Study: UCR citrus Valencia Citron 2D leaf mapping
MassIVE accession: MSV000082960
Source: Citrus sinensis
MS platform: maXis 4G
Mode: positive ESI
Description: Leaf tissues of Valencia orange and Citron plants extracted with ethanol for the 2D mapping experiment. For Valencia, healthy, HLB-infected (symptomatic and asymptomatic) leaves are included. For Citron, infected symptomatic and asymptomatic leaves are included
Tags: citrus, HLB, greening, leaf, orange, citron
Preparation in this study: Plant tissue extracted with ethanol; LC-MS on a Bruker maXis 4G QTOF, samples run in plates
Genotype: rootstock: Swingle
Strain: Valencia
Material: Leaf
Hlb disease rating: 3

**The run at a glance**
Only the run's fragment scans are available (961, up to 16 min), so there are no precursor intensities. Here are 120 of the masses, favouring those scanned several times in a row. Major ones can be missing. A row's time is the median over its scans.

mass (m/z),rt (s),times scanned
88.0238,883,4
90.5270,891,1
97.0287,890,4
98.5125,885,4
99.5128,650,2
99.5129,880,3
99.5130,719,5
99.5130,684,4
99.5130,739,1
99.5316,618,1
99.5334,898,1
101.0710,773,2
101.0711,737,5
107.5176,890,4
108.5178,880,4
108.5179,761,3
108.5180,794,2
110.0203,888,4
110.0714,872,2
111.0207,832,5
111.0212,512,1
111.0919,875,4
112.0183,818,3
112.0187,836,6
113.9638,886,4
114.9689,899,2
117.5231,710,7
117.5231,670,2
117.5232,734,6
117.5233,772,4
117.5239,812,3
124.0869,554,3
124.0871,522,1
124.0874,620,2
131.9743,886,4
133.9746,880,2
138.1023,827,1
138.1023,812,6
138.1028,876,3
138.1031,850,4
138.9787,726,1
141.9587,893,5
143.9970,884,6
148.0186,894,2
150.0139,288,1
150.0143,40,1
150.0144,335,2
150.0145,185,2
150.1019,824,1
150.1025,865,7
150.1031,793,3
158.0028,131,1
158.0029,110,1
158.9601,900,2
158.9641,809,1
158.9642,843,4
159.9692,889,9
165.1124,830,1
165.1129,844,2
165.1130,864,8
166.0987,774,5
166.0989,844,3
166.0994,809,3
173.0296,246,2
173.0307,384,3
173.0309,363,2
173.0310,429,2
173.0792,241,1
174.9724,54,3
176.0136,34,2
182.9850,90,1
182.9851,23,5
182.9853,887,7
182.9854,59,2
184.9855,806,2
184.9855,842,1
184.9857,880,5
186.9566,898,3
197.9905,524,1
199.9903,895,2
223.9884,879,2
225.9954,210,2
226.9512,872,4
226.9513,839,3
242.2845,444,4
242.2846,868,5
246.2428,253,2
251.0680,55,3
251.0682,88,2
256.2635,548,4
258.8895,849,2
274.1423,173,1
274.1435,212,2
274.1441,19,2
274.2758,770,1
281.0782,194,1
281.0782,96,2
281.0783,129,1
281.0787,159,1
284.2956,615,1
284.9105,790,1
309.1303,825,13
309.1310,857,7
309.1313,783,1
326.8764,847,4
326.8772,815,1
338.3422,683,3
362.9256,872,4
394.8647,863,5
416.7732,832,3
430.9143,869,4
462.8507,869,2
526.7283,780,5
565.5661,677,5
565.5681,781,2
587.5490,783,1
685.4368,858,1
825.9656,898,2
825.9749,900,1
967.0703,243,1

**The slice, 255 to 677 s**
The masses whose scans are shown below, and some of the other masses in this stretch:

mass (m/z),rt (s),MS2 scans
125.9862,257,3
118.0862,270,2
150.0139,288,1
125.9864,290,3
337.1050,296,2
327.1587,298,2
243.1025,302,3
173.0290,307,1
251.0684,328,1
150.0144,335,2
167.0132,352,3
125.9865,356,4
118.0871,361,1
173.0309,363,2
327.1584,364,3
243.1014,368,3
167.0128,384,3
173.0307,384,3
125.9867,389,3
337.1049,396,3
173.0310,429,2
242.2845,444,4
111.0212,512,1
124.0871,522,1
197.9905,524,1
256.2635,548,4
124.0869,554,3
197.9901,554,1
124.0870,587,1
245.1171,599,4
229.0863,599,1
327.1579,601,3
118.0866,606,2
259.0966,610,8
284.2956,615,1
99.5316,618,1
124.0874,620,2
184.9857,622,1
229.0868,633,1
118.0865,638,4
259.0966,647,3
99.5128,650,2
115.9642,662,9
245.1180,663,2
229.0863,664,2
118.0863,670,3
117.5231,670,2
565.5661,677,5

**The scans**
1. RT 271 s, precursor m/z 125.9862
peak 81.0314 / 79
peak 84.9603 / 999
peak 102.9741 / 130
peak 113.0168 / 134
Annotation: Probably not a sample metabolite as such: calcium adduct ion, CaC3H4NO2+. A better scan would help confirm this. (p = 0.85)

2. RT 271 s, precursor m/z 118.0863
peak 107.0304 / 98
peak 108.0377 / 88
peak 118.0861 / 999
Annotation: Ion formula probably C5H12NO2+. A better scan would help confirm this.

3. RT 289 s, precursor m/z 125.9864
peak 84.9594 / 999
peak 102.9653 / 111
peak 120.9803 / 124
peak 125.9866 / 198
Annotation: Probably not a sample metabolite as such: calcium adduct ion, CaC3H4NO2+. (p = 0.65)

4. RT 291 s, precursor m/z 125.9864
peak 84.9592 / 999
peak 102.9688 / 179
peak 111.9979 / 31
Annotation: Probably not a sample metabolite as such: calcium adduct ion, CaC3H4NO2+. (p = 0.85)

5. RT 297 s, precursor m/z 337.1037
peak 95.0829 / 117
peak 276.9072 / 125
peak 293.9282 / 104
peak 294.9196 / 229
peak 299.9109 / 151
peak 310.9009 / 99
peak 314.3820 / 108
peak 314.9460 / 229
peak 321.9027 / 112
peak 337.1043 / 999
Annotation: Ion formula probably C18H18NaO5+. Another ion of the same compound would help confirm this.

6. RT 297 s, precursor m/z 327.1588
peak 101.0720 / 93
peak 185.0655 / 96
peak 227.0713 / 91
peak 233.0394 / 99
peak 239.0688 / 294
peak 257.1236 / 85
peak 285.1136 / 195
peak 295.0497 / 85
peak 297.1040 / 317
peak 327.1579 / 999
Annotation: Ion formula probably C20H23O4+.

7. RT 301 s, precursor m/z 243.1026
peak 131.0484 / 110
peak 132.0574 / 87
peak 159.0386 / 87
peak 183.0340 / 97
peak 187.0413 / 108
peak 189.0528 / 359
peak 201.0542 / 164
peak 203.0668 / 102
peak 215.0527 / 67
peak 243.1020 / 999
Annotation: Ion formula C15H15O3+; adduct and structure open.

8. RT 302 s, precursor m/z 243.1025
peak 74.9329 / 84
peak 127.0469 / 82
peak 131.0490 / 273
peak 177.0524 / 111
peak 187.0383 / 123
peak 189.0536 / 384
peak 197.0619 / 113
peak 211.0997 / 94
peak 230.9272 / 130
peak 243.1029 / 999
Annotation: Ion formula probably C15H15O3+.

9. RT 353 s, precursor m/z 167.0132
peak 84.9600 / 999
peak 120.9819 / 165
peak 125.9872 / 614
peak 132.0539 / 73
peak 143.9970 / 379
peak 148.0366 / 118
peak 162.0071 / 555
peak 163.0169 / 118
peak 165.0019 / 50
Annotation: Probably not a sample metabolite as such: manganese adduct ion, MnC6H10NO+. (p = 0.63)

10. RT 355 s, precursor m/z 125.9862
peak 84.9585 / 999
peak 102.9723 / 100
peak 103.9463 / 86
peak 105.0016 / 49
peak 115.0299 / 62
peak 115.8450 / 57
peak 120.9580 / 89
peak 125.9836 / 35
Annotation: Probably not a sample metabolite as such: calcium adduct ion, CaC3H4NO2+. A better scan would help confirm this. (p = 0.84)

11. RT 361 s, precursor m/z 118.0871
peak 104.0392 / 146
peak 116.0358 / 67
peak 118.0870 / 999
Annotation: Ion formula C5H12NO2+; adduct and structure open.

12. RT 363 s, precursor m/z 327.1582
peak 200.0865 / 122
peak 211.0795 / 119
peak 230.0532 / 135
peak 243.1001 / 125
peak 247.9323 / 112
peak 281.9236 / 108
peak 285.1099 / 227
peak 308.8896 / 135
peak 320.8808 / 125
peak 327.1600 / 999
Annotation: Ion formula probably C20H23O4+. A better scan would help confirm this.

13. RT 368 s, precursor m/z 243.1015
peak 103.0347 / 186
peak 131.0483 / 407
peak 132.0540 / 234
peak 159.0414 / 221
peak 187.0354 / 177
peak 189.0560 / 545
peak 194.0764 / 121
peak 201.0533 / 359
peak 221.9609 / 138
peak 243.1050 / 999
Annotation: Ranked ion formulas (unconfirmed): C15H15O3+, score 0.64. Assuming C15H15O3+: peaks explained: 201.0533 C12H9O3+, 189.0560 C11H9O3+, 131.0483 C9H7O+. Mass differences fit C3H6 to 201.0533.

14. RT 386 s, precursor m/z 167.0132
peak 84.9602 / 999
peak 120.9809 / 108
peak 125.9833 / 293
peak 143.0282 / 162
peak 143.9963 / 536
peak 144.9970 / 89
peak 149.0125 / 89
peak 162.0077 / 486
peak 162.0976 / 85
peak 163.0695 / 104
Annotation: Probably not a sample metabolite as such: calcium adduct ion, CaC5H7N2O2+. A better scan would help confirm this. (p = 0.83)

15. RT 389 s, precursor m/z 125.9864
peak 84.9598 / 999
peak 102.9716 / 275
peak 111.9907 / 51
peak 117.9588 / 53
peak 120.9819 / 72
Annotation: Probably not a sample metabolite as such: calcium adduct ion, CaC3H4NO2+. (p = 0.65)

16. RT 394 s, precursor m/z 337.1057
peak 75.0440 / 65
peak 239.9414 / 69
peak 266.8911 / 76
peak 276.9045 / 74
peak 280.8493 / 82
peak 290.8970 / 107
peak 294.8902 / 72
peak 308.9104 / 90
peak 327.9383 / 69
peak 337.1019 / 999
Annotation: Ion formula probably C18H18NaO5+. A better scan would help confirm this.

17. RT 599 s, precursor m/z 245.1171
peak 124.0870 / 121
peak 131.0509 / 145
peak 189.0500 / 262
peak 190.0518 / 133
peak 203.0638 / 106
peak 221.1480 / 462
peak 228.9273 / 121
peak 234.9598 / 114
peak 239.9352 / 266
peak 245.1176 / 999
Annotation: Ion formula C15H17O3+; adduct and structure open. A better scan would help confirm this. Some main peaks are unassigned, so the spectrum may be mixed.

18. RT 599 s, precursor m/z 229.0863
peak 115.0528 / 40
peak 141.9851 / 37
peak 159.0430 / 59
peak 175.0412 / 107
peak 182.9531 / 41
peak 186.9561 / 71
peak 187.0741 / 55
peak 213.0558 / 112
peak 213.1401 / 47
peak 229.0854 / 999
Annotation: Ion formula probably C14H13O3+.

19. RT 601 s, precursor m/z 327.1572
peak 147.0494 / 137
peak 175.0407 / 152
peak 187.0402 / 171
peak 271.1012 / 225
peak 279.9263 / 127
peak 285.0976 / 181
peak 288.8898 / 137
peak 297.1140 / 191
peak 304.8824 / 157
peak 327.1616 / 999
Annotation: Ion formula probably C20H23O4+. A better scan would help confirm this. Some main peaks are unassigned, so the spectrum may be mixed.

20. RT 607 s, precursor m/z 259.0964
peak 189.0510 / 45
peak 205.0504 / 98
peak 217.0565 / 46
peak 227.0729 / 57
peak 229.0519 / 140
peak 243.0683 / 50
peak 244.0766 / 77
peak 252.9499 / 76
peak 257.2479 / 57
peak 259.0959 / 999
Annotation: Ion formula probably C15H15O4+.

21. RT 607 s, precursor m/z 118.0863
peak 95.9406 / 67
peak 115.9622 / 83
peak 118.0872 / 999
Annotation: Ion formula C5H12NO2+; adduct and structure open. A better scan would help confirm this.

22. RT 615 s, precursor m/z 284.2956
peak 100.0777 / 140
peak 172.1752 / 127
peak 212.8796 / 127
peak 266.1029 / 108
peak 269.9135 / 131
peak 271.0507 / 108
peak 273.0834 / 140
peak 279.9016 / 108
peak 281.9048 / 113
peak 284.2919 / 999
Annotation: Ion formula probably C18H38NO+. Some main peaks are unassigned, so the spectrum may be mixed.

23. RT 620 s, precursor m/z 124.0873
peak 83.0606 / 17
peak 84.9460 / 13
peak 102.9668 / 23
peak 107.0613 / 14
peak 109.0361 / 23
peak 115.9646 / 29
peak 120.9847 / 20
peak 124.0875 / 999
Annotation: Ion formula probably C6H10N3+.

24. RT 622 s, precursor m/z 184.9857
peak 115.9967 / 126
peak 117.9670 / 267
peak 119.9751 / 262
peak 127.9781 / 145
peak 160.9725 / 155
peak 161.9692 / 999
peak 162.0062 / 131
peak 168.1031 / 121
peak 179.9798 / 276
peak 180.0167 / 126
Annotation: Likely inorganic or metal-containing ion. A better scan would help confirm this. (p = 0.78)

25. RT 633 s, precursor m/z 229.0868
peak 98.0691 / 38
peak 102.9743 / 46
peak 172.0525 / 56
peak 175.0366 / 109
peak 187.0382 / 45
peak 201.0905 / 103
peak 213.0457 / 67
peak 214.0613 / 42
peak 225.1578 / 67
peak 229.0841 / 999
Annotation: Ion formula C14H13O3+; adduct and structure open. A better scan would help confirm this.

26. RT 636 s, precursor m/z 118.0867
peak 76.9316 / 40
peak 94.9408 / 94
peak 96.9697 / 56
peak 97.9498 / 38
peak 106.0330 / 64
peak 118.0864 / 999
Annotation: Ion formula probably C5H12NO2+. A better scan would help confirm this.

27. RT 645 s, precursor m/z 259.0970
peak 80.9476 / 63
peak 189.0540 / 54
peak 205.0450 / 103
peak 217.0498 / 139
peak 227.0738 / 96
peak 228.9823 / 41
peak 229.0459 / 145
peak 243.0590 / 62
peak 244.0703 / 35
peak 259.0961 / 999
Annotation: Ion C15H15O4+, likely [M+H]+ of C15H14O4; structure open.

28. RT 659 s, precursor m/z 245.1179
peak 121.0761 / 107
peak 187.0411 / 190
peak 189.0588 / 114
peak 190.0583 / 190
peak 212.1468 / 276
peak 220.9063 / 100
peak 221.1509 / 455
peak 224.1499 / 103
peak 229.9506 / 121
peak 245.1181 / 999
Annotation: Ion formula probably C15H17O3+. A better scan would help confirm this. Some main peaks are unassigned, so the spectrum may be mixed.

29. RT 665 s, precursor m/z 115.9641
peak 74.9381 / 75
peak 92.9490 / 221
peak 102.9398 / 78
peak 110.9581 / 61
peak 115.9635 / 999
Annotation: Likely inorganic or metal-containing ion. (p = 0.80)

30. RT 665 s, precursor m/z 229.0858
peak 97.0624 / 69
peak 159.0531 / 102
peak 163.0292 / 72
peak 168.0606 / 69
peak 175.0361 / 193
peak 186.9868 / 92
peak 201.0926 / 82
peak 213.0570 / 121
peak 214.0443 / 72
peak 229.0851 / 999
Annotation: Ion formula probably C14H13O3+.

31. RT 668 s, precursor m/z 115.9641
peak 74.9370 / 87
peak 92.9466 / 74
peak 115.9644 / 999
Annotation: Likely inorganic or metal-containing ion. A better scan would help confirm this. (p = 0.76)

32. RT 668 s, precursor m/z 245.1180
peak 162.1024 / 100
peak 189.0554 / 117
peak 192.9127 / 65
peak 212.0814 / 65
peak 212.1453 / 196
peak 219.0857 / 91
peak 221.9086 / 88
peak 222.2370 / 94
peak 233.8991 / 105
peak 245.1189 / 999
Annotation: Ion formula C15H17O3+; adduct and structure open. A better scan would help confirm this.

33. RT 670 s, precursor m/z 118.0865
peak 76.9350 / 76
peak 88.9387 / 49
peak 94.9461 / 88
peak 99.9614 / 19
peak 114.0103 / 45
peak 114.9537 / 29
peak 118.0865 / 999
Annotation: Ion formula probably C5H12NO2+.

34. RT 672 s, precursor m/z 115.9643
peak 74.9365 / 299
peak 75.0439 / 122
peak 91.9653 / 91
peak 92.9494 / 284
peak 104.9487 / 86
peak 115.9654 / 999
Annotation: Likely inorganic or metal-containing ion. A better scan would help confirm this. (p = 0.74)

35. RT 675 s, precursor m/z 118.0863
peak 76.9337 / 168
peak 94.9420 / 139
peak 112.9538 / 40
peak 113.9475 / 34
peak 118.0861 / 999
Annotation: Ion formula C5H12NO2+; adduct and structure open. A better scan would help confirm this.

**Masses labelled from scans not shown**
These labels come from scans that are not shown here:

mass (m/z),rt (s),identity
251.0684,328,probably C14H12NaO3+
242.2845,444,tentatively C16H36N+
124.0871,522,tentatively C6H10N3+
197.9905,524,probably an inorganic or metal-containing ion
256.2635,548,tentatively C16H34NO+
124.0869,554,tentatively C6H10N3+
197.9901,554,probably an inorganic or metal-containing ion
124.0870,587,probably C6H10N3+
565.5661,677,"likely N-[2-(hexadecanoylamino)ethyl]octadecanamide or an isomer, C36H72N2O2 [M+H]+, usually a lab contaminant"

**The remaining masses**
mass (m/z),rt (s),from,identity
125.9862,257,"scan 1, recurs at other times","probably a calcium adduct ion (perhaps background, or a peak's tail)"
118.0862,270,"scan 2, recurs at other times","tentatively C5H12NO2+ (perhaps background, or a peak's tail)"
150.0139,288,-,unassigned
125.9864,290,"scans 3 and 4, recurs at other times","probably a calcium adduct ion (perhaps background, or a peak's tail)"
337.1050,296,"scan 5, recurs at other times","tentatively C18H18NaO5+ (perhaps background, or a peak's tail)"
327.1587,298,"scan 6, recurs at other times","tentatively C20H23O4+ (perhaps background, or a peak's tail)"
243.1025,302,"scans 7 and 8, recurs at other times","probably C15H15O3+ (perhaps background, or a peak's tail)"
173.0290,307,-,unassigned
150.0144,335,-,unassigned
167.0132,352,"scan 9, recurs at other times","probably a manganese adduct ion (perhaps background, or a peak's tail)"
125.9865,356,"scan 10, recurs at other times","probably a calcium adduct ion (perhaps background, or a peak's tail)"
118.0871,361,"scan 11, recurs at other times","probably C5H12NO2+ (perhaps background, or a peak's tail)"
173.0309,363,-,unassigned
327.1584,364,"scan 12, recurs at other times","tentatively C20H23O4+ (perhaps background, or a peak's tail)"
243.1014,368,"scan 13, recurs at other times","unassigned (perhaps background, or a peak's tail)"
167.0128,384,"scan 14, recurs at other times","probably a calcium adduct ion (perhaps background, or a peak's tail)"
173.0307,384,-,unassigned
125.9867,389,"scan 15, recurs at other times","probably a calcium adduct ion (perhaps background, or a peak's tail)"
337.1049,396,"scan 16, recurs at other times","tentatively C18H18NaO5+ (perhaps background, or a peak's tail)"
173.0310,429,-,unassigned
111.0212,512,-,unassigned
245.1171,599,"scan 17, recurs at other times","probably C15H17O3+ (the spectrum may be mixed) (perhaps background, or a peak's tail)"
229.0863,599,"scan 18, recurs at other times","tentatively C14H13O3+ (perhaps background, or a peak's tail)"
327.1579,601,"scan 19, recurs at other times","tentatively C20H23O4+ (the spectrum may be mixed) (perhaps background, or a peak's tail)"
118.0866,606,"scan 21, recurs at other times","probably C5H12NO2+ (perhaps background, or a peak's tail)"
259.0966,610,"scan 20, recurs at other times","tentatively C15H15O4+ (perhaps background, or a peak's tail)"
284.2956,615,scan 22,tentatively C18H38NO+ (the spectrum may be mixed)
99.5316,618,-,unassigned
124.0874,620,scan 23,tentatively C6H10N3+
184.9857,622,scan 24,probably an inorganic or metal-containing ion
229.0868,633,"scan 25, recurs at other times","probably C14H13O3+ (perhaps background, or a peak's tail)"
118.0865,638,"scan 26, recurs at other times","tentatively C5H12NO2+ (perhaps background, or a peak's tail)"
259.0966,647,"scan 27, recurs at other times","probably C15H14O4 [M+H]+ (perhaps background, or a peak's tail)"
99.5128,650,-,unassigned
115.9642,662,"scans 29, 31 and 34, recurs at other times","probably an inorganic or metal-containing ion (perhaps background, or a peak's tail)"
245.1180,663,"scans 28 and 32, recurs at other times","tentatively C15H17O3+ (the spectrum may be mixed) (perhaps background, or a peak's tail)"
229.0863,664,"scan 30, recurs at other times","tentatively C14H13O3+ (perhaps background, or a peak's tail)"
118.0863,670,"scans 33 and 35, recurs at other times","tentatively C5H12NO2+ (perhaps background, or a peak's tail)"
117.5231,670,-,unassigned